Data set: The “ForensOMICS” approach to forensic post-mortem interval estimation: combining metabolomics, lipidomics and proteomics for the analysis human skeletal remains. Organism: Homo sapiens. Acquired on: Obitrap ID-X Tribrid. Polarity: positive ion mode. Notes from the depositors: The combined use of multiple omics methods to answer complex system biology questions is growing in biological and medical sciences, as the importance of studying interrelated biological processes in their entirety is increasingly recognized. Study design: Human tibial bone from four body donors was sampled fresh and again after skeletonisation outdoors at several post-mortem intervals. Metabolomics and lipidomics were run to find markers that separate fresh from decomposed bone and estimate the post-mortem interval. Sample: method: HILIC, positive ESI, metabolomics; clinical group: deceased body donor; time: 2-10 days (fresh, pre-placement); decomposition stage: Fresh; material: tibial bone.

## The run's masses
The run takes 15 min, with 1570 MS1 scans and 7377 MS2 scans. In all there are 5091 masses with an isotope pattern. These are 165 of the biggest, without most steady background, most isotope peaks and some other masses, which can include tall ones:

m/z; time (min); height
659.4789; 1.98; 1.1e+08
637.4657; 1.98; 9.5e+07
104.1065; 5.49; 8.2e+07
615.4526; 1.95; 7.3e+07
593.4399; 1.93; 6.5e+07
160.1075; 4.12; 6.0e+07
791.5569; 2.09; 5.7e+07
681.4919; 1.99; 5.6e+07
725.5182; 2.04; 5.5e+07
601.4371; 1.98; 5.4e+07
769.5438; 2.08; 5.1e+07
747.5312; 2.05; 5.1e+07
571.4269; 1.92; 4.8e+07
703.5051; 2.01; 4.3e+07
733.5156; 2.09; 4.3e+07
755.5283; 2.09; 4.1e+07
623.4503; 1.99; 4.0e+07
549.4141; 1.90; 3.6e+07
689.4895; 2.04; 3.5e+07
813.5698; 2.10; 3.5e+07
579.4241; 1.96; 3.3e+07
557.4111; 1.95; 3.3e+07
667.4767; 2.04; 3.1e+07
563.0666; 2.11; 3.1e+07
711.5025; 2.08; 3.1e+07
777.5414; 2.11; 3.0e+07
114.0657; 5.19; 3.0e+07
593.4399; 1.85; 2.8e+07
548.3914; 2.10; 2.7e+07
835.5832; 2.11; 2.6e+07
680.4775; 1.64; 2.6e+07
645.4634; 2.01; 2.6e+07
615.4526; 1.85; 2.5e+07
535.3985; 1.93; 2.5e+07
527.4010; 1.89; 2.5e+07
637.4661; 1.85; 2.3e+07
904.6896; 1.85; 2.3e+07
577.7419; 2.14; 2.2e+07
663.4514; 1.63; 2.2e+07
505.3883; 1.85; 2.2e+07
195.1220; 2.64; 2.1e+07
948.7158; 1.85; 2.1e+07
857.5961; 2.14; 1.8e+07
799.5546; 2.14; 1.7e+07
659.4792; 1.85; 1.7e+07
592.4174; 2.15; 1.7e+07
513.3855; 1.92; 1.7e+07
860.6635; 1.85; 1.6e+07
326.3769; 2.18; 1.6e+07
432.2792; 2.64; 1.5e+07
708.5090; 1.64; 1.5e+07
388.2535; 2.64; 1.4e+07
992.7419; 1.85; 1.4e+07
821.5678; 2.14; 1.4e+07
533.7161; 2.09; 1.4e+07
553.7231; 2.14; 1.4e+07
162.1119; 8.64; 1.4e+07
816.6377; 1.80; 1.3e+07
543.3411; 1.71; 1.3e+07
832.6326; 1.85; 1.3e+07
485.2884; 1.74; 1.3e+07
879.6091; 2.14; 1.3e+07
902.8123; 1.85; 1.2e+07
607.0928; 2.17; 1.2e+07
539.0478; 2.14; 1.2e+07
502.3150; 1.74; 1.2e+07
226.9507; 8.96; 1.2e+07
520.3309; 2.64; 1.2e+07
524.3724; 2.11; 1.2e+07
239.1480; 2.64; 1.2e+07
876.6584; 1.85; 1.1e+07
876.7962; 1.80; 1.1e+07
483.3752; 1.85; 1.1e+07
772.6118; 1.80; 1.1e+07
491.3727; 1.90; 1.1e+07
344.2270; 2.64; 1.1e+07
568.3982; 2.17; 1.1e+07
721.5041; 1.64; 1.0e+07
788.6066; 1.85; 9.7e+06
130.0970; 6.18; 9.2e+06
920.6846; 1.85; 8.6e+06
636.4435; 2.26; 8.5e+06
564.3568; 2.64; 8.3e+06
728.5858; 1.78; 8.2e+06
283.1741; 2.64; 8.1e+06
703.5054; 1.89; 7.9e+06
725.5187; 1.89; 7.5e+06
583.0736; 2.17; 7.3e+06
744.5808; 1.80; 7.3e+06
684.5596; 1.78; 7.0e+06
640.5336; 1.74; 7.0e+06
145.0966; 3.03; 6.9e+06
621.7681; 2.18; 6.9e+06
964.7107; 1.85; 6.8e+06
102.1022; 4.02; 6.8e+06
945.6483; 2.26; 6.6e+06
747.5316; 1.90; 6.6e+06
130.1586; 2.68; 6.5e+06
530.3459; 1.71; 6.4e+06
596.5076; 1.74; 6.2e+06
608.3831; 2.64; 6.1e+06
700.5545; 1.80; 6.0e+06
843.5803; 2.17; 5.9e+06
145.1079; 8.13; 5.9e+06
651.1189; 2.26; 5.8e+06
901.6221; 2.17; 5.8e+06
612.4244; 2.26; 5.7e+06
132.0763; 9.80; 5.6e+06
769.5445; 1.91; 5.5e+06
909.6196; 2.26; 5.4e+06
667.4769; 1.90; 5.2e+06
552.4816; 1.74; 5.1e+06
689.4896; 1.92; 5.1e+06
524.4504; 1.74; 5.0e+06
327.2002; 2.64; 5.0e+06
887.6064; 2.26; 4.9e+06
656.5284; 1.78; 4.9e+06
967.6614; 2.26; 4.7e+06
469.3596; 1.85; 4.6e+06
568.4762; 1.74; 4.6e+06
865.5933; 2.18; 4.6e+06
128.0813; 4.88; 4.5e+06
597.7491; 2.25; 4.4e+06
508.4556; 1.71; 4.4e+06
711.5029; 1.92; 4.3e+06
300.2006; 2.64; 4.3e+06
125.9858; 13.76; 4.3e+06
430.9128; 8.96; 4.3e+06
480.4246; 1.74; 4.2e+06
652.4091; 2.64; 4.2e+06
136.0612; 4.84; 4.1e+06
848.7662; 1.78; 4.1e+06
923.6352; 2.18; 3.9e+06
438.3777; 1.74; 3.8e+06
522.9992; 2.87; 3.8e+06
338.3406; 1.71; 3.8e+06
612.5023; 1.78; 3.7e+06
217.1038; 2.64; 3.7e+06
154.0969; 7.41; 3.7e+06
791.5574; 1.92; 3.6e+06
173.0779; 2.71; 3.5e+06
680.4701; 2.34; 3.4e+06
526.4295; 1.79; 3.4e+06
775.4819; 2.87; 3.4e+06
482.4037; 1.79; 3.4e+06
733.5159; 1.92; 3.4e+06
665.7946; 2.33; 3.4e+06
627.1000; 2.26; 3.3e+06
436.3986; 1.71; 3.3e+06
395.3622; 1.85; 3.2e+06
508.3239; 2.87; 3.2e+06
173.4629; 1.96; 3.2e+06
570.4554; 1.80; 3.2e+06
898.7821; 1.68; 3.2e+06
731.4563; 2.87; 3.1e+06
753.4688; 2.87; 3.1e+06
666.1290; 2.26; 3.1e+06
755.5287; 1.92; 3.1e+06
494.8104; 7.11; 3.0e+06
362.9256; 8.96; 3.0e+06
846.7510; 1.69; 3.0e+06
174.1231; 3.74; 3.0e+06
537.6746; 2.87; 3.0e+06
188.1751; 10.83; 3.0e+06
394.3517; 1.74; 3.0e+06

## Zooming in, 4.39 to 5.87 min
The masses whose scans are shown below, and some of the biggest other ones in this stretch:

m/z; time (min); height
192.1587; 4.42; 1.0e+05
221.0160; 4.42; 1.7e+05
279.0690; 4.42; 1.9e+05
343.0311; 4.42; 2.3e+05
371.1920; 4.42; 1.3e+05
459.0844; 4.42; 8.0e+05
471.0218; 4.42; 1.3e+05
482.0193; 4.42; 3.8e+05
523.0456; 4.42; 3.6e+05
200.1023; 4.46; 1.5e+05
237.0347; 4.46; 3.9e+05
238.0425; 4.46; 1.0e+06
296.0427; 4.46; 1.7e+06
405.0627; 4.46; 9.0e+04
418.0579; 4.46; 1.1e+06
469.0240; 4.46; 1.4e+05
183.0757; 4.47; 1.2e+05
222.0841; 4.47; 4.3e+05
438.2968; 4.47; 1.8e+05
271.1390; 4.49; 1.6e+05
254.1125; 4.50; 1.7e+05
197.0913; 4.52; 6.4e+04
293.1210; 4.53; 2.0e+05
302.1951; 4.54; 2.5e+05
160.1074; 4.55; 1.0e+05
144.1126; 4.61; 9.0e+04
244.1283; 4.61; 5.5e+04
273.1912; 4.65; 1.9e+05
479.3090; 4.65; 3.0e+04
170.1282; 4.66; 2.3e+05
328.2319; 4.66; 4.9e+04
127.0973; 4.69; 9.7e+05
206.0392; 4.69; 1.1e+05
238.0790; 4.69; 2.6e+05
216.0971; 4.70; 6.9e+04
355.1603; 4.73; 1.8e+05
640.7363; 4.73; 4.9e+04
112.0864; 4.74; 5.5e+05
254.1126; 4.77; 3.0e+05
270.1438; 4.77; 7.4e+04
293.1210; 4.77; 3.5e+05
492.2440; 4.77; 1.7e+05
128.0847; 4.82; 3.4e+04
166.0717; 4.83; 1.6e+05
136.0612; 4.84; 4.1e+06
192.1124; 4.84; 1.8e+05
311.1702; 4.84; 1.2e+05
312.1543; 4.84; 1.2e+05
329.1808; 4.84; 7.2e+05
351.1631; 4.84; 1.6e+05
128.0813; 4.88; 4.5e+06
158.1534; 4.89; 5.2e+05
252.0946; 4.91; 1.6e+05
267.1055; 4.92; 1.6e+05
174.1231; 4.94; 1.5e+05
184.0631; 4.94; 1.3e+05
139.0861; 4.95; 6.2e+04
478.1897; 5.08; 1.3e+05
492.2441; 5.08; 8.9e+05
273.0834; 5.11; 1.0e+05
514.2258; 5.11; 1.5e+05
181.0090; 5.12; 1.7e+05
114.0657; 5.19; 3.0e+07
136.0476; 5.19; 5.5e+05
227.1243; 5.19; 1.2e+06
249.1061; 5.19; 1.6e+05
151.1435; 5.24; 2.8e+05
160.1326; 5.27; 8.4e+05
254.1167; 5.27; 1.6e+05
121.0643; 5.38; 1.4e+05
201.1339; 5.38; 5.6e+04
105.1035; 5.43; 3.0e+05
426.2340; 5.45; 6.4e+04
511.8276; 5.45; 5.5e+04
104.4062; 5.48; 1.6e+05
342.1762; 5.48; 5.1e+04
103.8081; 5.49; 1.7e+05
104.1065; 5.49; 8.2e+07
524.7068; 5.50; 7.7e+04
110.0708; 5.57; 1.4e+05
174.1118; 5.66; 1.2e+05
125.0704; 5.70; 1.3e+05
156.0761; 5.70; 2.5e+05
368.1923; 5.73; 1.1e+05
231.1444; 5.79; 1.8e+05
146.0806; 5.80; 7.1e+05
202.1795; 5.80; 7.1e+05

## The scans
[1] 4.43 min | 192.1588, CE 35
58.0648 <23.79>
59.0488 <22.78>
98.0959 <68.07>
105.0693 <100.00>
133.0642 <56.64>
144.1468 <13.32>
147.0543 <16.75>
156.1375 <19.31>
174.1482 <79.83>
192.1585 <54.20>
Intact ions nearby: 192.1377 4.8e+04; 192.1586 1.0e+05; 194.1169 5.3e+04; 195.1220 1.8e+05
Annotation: [M+H]+ of C9H21NO3, probably Triisopropanolamine, CC(O)CN(CC(C)O)CC(C)O. Likely class: Organonitrogen compounds.
Possible structures for C9H21NO3 [M+H]+ (probability):
  Triisopropanolamine, CC(O)CN(CC(C)O)CC(C)O: 83%
  none of these: 17%
Peaks:
  58.0648 = C3H8N+
  59.0488 = C3H7O+
  98.0959 = C6H12N+
  105.0693 = C8H9+
  156.1375 = C9H18NO+ (2 H2O lost)
  174.1482 = C9H20NO2+ (H2O lost)
  192.1585 = precursor

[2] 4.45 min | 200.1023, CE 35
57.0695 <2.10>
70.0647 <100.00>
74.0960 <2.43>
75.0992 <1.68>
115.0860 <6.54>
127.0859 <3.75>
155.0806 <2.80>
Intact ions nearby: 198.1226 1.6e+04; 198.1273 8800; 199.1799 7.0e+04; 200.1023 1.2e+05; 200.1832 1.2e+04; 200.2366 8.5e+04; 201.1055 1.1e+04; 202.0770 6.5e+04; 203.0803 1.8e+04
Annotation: Likely formula C8H13N3O3 ([M+H]+, ion C8H14N3O3+). Likely class: Carboxylic acids and derivatives.
Possible structures for C8H13N3O3 [M+H]+ (probability):
  1-(2-formamidoacetyl)pyrrolidine-2-carboxamide, NC(=O)C1CCCN1C(=O)CNC=O: 42%
  none of these: 58%
Peaks:
  70.0647 = C4H8N+
  115.0860 = C5H11N2O+ (C3H3NO2 lost)

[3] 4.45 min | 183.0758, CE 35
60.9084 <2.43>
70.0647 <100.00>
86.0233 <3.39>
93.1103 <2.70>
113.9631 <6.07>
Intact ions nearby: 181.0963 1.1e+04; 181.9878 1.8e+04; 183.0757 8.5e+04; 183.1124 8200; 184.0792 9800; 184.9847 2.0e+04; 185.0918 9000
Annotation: Ion formula C8H11N2O3+; adduct and structure open.
Peaks:
  70.0647 = C4H8N+

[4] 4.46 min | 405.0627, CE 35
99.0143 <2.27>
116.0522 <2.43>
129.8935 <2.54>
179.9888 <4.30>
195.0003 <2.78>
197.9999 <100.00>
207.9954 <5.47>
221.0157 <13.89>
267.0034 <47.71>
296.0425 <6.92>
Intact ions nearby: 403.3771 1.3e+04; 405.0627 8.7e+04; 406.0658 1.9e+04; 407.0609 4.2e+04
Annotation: Formula: undetermined. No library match.

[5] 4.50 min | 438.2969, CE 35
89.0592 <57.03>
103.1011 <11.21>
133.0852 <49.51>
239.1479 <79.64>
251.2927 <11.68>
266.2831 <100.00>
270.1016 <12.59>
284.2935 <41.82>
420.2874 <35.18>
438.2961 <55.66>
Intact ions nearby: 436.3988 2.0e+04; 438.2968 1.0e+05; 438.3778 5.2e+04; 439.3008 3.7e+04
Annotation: [M+H]+ of LPE O-16:1, C21H44NO6P.
Peaks:
  266.2831 = C18H36N+
  284.2935 = C18H38NO+
  438.2961 = precursor

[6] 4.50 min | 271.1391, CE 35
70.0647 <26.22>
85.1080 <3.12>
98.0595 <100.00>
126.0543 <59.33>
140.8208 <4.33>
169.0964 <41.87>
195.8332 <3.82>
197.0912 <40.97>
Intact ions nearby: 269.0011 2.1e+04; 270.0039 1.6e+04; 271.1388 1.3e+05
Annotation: Likely formula C11H18N4O4 ([M+H]+, ion C11H19N4O4+).
Possible structures for C11H18N4O4 [M+H]+ (probability):
  CC(NC(=O)C1CCCN1C=O)C(=O)NCC(N)=O (in silico): 15%
  none of these: 85%
Peaks:
  70.0647 = C4H8N+
  98.0595 = C5H8NO+
  126.0543 = C6H8NO2+
  169.0964 = C8H13N2O2+
  197.0912 = C9H13N2O3+ (C2H6N2O lost)

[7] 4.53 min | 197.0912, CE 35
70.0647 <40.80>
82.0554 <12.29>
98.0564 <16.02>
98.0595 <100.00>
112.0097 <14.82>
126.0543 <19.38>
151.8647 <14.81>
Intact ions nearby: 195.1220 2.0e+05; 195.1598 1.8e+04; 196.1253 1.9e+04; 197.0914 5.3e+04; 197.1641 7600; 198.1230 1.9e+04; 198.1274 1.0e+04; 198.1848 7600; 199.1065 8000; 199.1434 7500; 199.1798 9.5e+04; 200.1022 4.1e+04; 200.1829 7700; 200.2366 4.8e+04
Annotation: Ion formula C9H13N2O3+; adduct and structure open.
Peaks:
  70.0647 = C4H8N+
  98.0595 = C5H8NO+ (C4H5NO2 lost)
  126.0543 = C6H8NO2+ (C3H5NO lost)

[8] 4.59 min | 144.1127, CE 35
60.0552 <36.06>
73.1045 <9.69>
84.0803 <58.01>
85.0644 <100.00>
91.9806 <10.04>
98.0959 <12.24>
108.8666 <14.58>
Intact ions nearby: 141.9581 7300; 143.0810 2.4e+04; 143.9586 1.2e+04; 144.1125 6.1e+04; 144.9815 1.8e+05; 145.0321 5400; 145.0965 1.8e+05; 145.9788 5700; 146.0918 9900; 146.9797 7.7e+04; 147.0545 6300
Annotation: Likely formula C6H13N3O ([M+H]+, ion C6H14N3O+).
Possible structures for C6H13N3O [M+H]+ (probability):
  2-(4-oxopentyl)guanidine, CC(=O)CCCN=C(N)N: 28%
  none of these: 72%
Peaks:
  84.0803 = C5H10N+ (CH4N2O lost)
  85.0644 = C5H9O+ (CH5N3 lost)

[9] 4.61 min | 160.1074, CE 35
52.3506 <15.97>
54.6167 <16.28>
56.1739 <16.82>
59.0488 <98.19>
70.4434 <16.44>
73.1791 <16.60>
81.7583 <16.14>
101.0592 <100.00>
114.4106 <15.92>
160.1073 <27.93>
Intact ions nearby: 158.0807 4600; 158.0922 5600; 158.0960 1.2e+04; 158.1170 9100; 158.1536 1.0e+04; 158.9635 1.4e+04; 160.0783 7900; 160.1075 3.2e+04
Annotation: Likely formula C6H13N3O2 ([M+H]+, ion C6H14N3O2+).
Possible structures for C6H13N3O2 [M+H]+ (probability):
  Guanidinobutyric acid methyl ester, COC(=O)CCCNC(=N)N: 49%
  none of these: 51%
Peaks:
  59.0488 = C3H7O+
  101.0592 = C5H9O2+ (CH5N3 lost)
  160.1073 = precursor

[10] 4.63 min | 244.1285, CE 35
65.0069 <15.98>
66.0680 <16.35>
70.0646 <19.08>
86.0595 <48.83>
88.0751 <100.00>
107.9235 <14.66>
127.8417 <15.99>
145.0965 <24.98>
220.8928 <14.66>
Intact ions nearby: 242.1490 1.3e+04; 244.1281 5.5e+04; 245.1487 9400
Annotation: Ion formula C10H18N3O4+; adduct and structure open.
Possible structures for C10H17N3O4 [M+H]+ (probability):
  CC(=O)NCC(=O)NCC(=O)N1CCOCC1 (in silico): 14%
  none of these: 86%
Peaks:
  70.0646 = C4H8N+
  86.0595 = C4H8NO+
  88.0751 = C4H10NO+
  145.0965 = C6H13N2O2+ (C4H5NO2 lost)

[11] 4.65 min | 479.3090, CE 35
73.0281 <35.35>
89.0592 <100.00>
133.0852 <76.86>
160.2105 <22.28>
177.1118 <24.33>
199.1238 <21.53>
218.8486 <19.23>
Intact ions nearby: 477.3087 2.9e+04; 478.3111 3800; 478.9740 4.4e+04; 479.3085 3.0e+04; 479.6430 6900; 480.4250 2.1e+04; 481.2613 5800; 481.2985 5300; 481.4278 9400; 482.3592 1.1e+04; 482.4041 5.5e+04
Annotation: Tentative formulas, best first: C26H43N2O6+ 0.16. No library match. The spectrum may be mixed.

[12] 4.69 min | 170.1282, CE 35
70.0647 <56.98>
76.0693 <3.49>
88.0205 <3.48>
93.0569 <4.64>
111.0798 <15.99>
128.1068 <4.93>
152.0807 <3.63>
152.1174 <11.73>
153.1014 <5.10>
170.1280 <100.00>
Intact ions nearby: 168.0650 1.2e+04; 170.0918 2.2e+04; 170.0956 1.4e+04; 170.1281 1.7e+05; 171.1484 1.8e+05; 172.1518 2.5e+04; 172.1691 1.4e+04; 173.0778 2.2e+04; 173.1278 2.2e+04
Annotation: Ion formula C8H16N3O+; adduct and structure open.
Peaks:
  70.0647 = C4H8N+
  111.0798 = C7H11O+ (CH5N3 lost)
  128.1068 = C7H14NO+ (CH2N2 lost)
  152.1174 = C8H14N3+ (H2O lost)
  153.1014 = C8H13N2O+ (NH3 lost)
  170.1280 = precursor

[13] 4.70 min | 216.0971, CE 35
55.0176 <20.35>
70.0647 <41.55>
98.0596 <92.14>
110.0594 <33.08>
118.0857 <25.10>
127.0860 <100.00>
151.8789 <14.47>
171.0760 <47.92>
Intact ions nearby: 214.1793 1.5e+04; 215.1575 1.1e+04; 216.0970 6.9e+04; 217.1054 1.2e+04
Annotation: Likely formula C8H13N3O4 ([M+H]+, ion C8H14N3O4+).
Peaks:
  55.0176 = C3H3O+
  70.0647 = C4H8N+
  98.0596 = C5H8NO+
  110.0594 = C6H8NO+
  118.0857 = C5H12NO2+ (C3H2N2O2 lost)
  127.0860 = C6H11N2O+ (C2H3NO3 lost)
  171.0760 = C7H11N2O3+ (CH3NO lost)

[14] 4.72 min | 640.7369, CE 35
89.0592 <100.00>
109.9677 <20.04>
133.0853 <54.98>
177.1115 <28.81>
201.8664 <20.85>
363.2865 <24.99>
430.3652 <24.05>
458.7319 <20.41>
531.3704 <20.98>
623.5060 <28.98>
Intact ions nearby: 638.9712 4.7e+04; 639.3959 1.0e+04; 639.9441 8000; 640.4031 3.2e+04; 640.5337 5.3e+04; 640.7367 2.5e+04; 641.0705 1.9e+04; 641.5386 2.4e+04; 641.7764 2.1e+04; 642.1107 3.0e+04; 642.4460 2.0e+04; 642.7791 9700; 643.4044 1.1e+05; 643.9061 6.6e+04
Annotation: Formula: undetermined. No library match. The spectrum may be mixed.

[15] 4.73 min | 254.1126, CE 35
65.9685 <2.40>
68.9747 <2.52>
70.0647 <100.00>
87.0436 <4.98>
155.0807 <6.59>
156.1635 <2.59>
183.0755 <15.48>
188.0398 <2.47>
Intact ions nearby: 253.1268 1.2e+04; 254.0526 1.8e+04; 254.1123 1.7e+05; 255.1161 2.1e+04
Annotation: Ion formula C11H16N3O4+; adduct and structure open.
Peaks:
  70.0647 = C4H8N+
  87.0436 = C4H7O2+
  155.0807 = C7H11N2O2+ (C4H5NO2 lost)
  183.0755 = C8H11N2O3+ (C3H5NO lost)

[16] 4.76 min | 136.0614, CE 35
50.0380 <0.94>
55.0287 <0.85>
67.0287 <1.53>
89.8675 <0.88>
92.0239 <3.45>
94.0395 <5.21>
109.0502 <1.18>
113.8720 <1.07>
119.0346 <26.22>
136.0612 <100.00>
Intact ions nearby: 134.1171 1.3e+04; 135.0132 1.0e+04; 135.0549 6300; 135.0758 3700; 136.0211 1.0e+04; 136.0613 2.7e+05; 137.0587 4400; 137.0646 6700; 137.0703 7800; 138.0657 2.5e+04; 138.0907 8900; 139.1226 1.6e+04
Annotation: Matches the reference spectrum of Adenine. Formula C5H5N5, ion [M+H]+, structure Nc1ncnc2[nH]cnc12. Class: Organoheterocyclic compounds / Imidazopyrimidines.
Peaks:
  55.0287 = C2H3N2+ (C3H3N3 lost)
  67.0287 = C3H3N2+ (C2H3N3 lost)
  92.0239 = C4H2N3+ (CH4N2 lost)
  94.0395 = C4H4N3+ (CH2N2 lost)
  109.0502 = C4H5N4+ (HCN lost)
  119.0346 = C5H3N4+ (NH3 lost)
  136.0612 = precursor

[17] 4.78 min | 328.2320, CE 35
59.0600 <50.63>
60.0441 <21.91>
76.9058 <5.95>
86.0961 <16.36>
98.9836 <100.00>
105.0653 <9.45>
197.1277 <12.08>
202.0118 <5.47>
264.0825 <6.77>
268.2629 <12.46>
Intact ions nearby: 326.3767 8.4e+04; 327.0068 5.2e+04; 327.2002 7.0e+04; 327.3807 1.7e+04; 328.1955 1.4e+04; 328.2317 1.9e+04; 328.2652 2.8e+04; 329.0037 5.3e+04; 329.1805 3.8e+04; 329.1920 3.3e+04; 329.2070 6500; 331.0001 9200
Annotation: Formula: undetermined. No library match. The spectrum may be mixed.

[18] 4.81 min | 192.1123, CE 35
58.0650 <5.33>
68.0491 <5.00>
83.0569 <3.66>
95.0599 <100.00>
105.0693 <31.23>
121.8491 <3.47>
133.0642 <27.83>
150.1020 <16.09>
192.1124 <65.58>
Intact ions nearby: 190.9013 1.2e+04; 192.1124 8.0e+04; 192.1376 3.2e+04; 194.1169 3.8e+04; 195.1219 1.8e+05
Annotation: Likely formula C10H13N3O ([M+H]+, ion C10H14N3O+).
Possible structures for C10H13N3O [M+H]+ (probability):
  N-[2-(1H-imidazol-5-yl)ethyl]pent-4-ynamide, C#CCCC(=O)NCCc1cnc[nH]1: 34%
  3-[2-(1H-imidazol-5-yl)ethylamino]cyclopent-2-en-1-one, O=C1C=C(NCCc2cnc[nH]2)CC1: 8%
  none of these: 58%
Peaks:
  58.0650 = C3H8N+
  68.0491 = C4H6N+
  95.0599 = C5H7N2+ (C5H7NO lost)
  105.0693 = C8H9+ (C2H5N3O lost)
  133.0642 = C9H9O+ (CH5N3 lost)
  150.1020 = C8H12N3+ (C2H2O lost)
  192.1124 = precursor

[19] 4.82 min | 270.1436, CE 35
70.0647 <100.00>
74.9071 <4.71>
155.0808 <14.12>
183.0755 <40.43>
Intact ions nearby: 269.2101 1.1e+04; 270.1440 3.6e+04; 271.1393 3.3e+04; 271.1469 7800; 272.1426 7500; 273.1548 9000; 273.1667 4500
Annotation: Likely formula C12H19N3O4 ([M+H]+, ion C12H20N3O4+). Likely class: Carboxylic acids and derivatives.
Peaks:
  70.0647 = C4H8N+
  155.0808 = C7H11N2O2+
  183.0755 = C8H11N2O3+ (C4H9NO lost)

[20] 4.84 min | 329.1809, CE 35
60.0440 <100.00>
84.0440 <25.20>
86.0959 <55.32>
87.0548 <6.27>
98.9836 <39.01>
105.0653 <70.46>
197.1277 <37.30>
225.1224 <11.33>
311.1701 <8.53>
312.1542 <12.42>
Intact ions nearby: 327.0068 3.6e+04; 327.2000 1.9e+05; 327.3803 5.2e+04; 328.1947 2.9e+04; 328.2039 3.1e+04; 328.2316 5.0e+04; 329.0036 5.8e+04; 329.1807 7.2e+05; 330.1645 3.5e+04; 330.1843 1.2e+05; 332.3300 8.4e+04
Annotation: Likely formula C14H24N4O5 ([M+H]+, ion C14H25N4O5+).
Possible structures for C14H24N4O5 [M+H]+ (probability):
  CC(C)CC(NC(=O)C1CCC(=O)N1)C(=O)NC(CO)C(N)=O (in silico): 15%
  none of these: 85%
Peaks:
  60.0440 = C2H6NO+
  84.0440 = C4H6NO+
  86.0959 = C5H12N+
  87.0548 = C3H7N2O+
  105.0653 = C3H9N2O2+
  197.1277 = C10H17N2O2+
  225.1224 = C11H17N2O3+
  311.1701 = C14H23N4O4+ (H2O lost)
  312.1542 = C14H22N3O5+ (NH3 lost)

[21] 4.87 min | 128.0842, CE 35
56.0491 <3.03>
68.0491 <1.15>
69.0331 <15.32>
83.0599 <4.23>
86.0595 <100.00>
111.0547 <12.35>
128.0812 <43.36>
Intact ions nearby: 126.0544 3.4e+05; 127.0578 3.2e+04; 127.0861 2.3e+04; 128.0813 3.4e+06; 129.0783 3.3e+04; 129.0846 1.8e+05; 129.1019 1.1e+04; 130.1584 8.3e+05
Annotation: Likely formula C5H9N3O ([M+H]+, ion C5H10N3O+).
Possible structures for C5H11N3O2 [M+H-H2O]+ (probability):
  4-guanidinobutanoic acid, NC(N)=NCCCC(=O)O: 11%
  none of these: 89%
Peaks:
  69.0331 = C4H5O+ (CH5N3 lost)
  83.0599 = C4H7N2+ (CH3NO lost)
  86.0595 = C4H8NO+ (CH2N2 lost)
  111.0547 = C5H7N2O+ (NH3 lost)
  128.0812 = precursor

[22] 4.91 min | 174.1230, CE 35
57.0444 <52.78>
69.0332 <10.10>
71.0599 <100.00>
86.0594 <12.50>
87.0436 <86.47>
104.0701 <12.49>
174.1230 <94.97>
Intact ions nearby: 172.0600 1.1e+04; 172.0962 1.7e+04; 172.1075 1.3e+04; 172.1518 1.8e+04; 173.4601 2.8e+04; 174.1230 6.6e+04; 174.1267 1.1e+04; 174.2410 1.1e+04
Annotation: Likely formula C7H15N3O2 ([M+H]+, ion C7H16N3O2+).
Possible structures for C7H15N3O2 [M+H]+ (probability):
  CN=C(NC)NCCCC(=O)O (in silico): 21%
  none of these: 79%
Peaks:
  57.0444 = C2H5N2+
  69.0332 = C4H5O+
  71.0599 = C3H7N2+
  86.0594 = C4H8NO+ (C3H8N2O lost)
  87.0436 = C4H7O2+ (C3H9N3 lost)
  104.0701 = C4H10NO2+ (C3H6N2 lost)
  174.1230 = precursor

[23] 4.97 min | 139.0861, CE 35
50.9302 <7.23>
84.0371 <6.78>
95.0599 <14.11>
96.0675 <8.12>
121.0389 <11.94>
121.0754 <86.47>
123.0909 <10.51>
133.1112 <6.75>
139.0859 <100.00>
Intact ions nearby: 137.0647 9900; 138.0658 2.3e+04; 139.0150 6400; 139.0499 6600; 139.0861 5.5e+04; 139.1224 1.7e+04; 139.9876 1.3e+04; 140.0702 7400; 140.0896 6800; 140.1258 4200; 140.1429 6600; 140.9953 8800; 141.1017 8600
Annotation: Likely formula C7H10N2O ([M+H]+, ion C7H11N2O+).
Peaks:
  95.0599 = C5H7N2+ (C2H4O lost)
  121.0754 = C7H9N2+ (H2O lost)
  139.0859 = precursor

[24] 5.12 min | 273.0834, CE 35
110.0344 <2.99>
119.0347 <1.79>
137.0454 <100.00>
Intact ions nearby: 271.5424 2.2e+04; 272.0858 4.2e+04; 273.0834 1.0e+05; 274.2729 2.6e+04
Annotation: Ion formula C10H9N8O2+; adduct and structure open.
Peaks:
  137.0454 = C5H5N4O+

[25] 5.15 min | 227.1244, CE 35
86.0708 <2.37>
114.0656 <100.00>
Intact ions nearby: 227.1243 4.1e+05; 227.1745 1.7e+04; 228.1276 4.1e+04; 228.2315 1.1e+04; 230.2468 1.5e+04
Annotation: Ion formula C8H15N6O2+; adduct and structure open.
Peaks:
  114.0656 = C4H8N3O+

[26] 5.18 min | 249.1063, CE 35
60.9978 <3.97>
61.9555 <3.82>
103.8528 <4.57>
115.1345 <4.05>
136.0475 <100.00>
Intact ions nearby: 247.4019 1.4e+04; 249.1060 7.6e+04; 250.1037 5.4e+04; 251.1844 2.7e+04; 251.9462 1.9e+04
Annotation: Ion formula C8H14N6NaO2+; adduct and structure open. Another ion of the same compound would help confirm this.
Peaks:
  136.0475 = C4H7N3NaO+

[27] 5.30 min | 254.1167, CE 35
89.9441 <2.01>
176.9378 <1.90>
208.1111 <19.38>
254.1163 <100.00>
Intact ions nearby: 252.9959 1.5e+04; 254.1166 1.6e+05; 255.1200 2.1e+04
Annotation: Ion formula probably C16H16NO2+.
Peaks:
  208.1111 = C15H14N+ (CH2O2 lost)
  254.1163 = precursor

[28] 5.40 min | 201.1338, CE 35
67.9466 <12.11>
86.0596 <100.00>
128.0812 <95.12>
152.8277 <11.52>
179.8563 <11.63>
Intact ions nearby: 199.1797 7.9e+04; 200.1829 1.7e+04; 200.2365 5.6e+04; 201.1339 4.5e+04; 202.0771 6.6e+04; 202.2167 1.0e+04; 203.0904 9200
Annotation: Ion formula probably C8H17N4O2+.
Peaks:
  86.0596 = C4H8NO+
  128.0812 = C5H10N3O+ (C3H7NO lost)

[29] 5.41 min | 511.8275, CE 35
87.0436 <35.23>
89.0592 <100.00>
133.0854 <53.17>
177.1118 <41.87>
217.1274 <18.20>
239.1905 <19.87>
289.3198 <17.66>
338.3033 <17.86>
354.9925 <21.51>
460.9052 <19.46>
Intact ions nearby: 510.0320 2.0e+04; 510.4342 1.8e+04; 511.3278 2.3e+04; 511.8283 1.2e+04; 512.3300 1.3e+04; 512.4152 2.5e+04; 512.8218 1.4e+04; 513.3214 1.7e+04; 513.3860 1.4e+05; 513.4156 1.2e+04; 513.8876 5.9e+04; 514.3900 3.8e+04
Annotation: Formula: undetermined. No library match. The spectrum may be mixed.

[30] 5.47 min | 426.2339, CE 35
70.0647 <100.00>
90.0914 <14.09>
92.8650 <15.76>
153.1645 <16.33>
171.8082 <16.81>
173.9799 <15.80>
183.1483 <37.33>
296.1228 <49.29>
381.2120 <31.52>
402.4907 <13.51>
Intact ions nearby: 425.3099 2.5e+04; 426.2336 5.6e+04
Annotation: Precursor loses CH3NO to 381.2120. Formula: undetermined. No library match.

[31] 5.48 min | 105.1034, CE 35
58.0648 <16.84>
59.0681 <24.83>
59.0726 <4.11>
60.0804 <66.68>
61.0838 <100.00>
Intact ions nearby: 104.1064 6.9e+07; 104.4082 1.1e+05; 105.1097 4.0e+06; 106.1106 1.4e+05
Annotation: Formula: undetermined. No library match. The spectrum may be mixed.

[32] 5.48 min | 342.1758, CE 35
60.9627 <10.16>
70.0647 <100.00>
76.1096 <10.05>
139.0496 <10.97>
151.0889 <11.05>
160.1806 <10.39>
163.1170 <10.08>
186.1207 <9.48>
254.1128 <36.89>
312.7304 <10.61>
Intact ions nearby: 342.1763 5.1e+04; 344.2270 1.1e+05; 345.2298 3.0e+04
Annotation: Formula: undetermined. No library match.

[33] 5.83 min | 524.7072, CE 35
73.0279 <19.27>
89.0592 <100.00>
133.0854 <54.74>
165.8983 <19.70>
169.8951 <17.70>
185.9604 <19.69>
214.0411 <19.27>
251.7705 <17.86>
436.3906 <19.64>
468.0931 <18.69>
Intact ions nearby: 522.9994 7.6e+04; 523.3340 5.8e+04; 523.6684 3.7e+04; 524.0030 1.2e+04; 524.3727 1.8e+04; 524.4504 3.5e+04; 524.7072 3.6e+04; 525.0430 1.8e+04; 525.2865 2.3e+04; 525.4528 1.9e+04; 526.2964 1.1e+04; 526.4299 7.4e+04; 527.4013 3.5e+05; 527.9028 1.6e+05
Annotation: Formula: undetermined. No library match. The spectrum may be mixed.

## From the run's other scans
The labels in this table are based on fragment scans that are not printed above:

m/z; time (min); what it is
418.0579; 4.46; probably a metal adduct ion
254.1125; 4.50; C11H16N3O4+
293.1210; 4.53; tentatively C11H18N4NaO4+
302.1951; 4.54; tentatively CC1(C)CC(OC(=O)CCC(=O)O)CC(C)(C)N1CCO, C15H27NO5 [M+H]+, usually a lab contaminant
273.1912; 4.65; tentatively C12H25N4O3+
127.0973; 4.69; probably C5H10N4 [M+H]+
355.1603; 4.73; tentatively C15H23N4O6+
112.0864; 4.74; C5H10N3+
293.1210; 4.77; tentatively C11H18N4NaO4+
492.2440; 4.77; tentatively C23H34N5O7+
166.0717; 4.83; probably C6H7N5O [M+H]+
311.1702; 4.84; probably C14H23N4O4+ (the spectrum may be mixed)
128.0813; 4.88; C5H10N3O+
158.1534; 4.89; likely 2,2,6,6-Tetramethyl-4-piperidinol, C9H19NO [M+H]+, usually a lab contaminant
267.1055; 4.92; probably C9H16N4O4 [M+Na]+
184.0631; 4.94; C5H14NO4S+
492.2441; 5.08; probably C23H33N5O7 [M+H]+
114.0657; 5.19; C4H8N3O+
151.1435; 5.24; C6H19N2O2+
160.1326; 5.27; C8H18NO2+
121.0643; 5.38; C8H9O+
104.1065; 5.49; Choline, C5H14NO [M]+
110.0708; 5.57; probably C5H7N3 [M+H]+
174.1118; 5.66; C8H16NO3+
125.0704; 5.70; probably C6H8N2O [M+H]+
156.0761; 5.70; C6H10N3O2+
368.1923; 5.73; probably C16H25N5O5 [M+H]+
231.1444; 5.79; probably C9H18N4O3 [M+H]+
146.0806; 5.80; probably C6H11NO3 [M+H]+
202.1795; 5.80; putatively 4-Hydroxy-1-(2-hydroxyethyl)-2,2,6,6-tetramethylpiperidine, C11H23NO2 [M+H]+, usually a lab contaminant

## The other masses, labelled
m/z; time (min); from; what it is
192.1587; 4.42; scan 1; likely Triisopropanolamine, C9H21NO3 [M+H]+, usually a lab contaminant
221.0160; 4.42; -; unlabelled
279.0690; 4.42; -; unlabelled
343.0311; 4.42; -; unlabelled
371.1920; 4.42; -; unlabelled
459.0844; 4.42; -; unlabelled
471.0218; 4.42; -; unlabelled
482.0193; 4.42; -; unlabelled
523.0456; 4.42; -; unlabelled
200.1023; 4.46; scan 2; probably C8H13N3O3 [M+H]+
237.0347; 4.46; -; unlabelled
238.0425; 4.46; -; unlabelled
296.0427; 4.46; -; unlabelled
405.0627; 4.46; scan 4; unlabelled
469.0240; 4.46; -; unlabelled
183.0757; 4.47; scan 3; C8H11N2O3+
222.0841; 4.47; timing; probably [M+Na]+ of the molecule that gives 200.1023 (C8H13N3O3)
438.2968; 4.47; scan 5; LPE O-16:1, C21H44NO6P [M+H]+
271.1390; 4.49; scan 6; probably C11H18N4O4 [M+H]+
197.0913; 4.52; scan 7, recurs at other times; C9H13N2O3+ (perhaps background, or a peak's tail)
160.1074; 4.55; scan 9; probably C6H13N3O2 [M+H]+
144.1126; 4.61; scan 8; probably C6H13N3O [M+H]+
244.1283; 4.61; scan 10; C10H18N3O4+
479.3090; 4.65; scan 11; unlabelled
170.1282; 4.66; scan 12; C8H16N3O+
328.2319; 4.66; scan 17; unlabelled
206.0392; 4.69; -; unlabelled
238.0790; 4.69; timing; probably [M+Na]+ of the molecule that gives 216.0971 (C8H13N3O4)
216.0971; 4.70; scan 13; probably C8H13N3O4 [M+H]+
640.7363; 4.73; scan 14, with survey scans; probably an isotope peak of 640.4009
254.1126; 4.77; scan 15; C11H16N3O4+
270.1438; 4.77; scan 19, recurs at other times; probably C12H19N3O4 [M+H]+ (perhaps background, or a peak's tail)
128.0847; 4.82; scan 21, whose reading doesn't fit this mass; unlabelled
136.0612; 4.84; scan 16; putatively Adenine, C5H5N5 [M+H]+
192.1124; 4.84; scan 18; probably C10H13N3O [M+H]+
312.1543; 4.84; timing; probably [M+H-NH3]+ of the molecule that gives 329.1808 (C14H24N4O5)
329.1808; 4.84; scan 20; probably C14H24N4O5 [M+H]+
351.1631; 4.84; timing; probably [M+Na]+ of the molecule that gives 329.1808 (C14H24N4O5)
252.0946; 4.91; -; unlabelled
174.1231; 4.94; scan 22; probably C7H15N3O2 [M+H]+
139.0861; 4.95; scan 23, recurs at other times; probably C7H10N2O [M+H]+ (perhaps background, or a peak's tail)
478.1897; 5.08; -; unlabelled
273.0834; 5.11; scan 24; C10H9N8O2+
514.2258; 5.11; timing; probably [M+Na]+ of the molecule that gives 492.2441 (C23H33N5O7)
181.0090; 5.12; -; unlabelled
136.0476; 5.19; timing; probably [M+Na]+ of the molecule that gives 114.0657 (C4H7N3O)
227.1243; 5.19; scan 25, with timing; probably [2M+H]+ of the molecule that gives 114.0657 (C4H7N3O)
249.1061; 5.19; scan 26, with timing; probably [2M+Na]+ of the molecule that gives 114.0657 (C4H7N3O)
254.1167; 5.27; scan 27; tentatively C16H16NO2+
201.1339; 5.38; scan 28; tentatively C8H17N4O2+
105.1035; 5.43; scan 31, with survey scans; probably an isotope peak of 104.1065
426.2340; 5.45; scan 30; unlabelled
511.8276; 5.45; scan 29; unlabelled
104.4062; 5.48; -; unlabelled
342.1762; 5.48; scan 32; unlabelled
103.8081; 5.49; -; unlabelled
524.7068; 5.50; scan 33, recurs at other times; unlabelled (perhaps background, or a peak's tail)

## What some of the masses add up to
- At 4.46 min, 2 masses probably come from one molecule, C8H13N3O3: 200.1023 [M+H]+ and 222.0841 [M+Na]+.
- At 4.70 min, 2 masses probably come from one molecule, C8H13N3O4: 216.0971 [M+H]+ and 238.0790 [M+Na]+.
- At 4.84 min, 3 masses probably come from one molecule, C14H24N4O5: 329.1808 [M+H]+, 351.1631 [M+Na]+ and 312.1543 [M+H-NH3]+.
- At 5.08 min, 2 masses probably come from one molecule, C23H33N5O7: 492.2441 [M+H]+ and 514.2258 [M+Na]+.
- At 5.19 min, 4 masses probably come from one molecule, C4H7N3O: 114.0657 [M+H]+, 136.0476 [M+Na]+, 227.1243 [2M+H]+ and 249.1061 [2M+Na]+.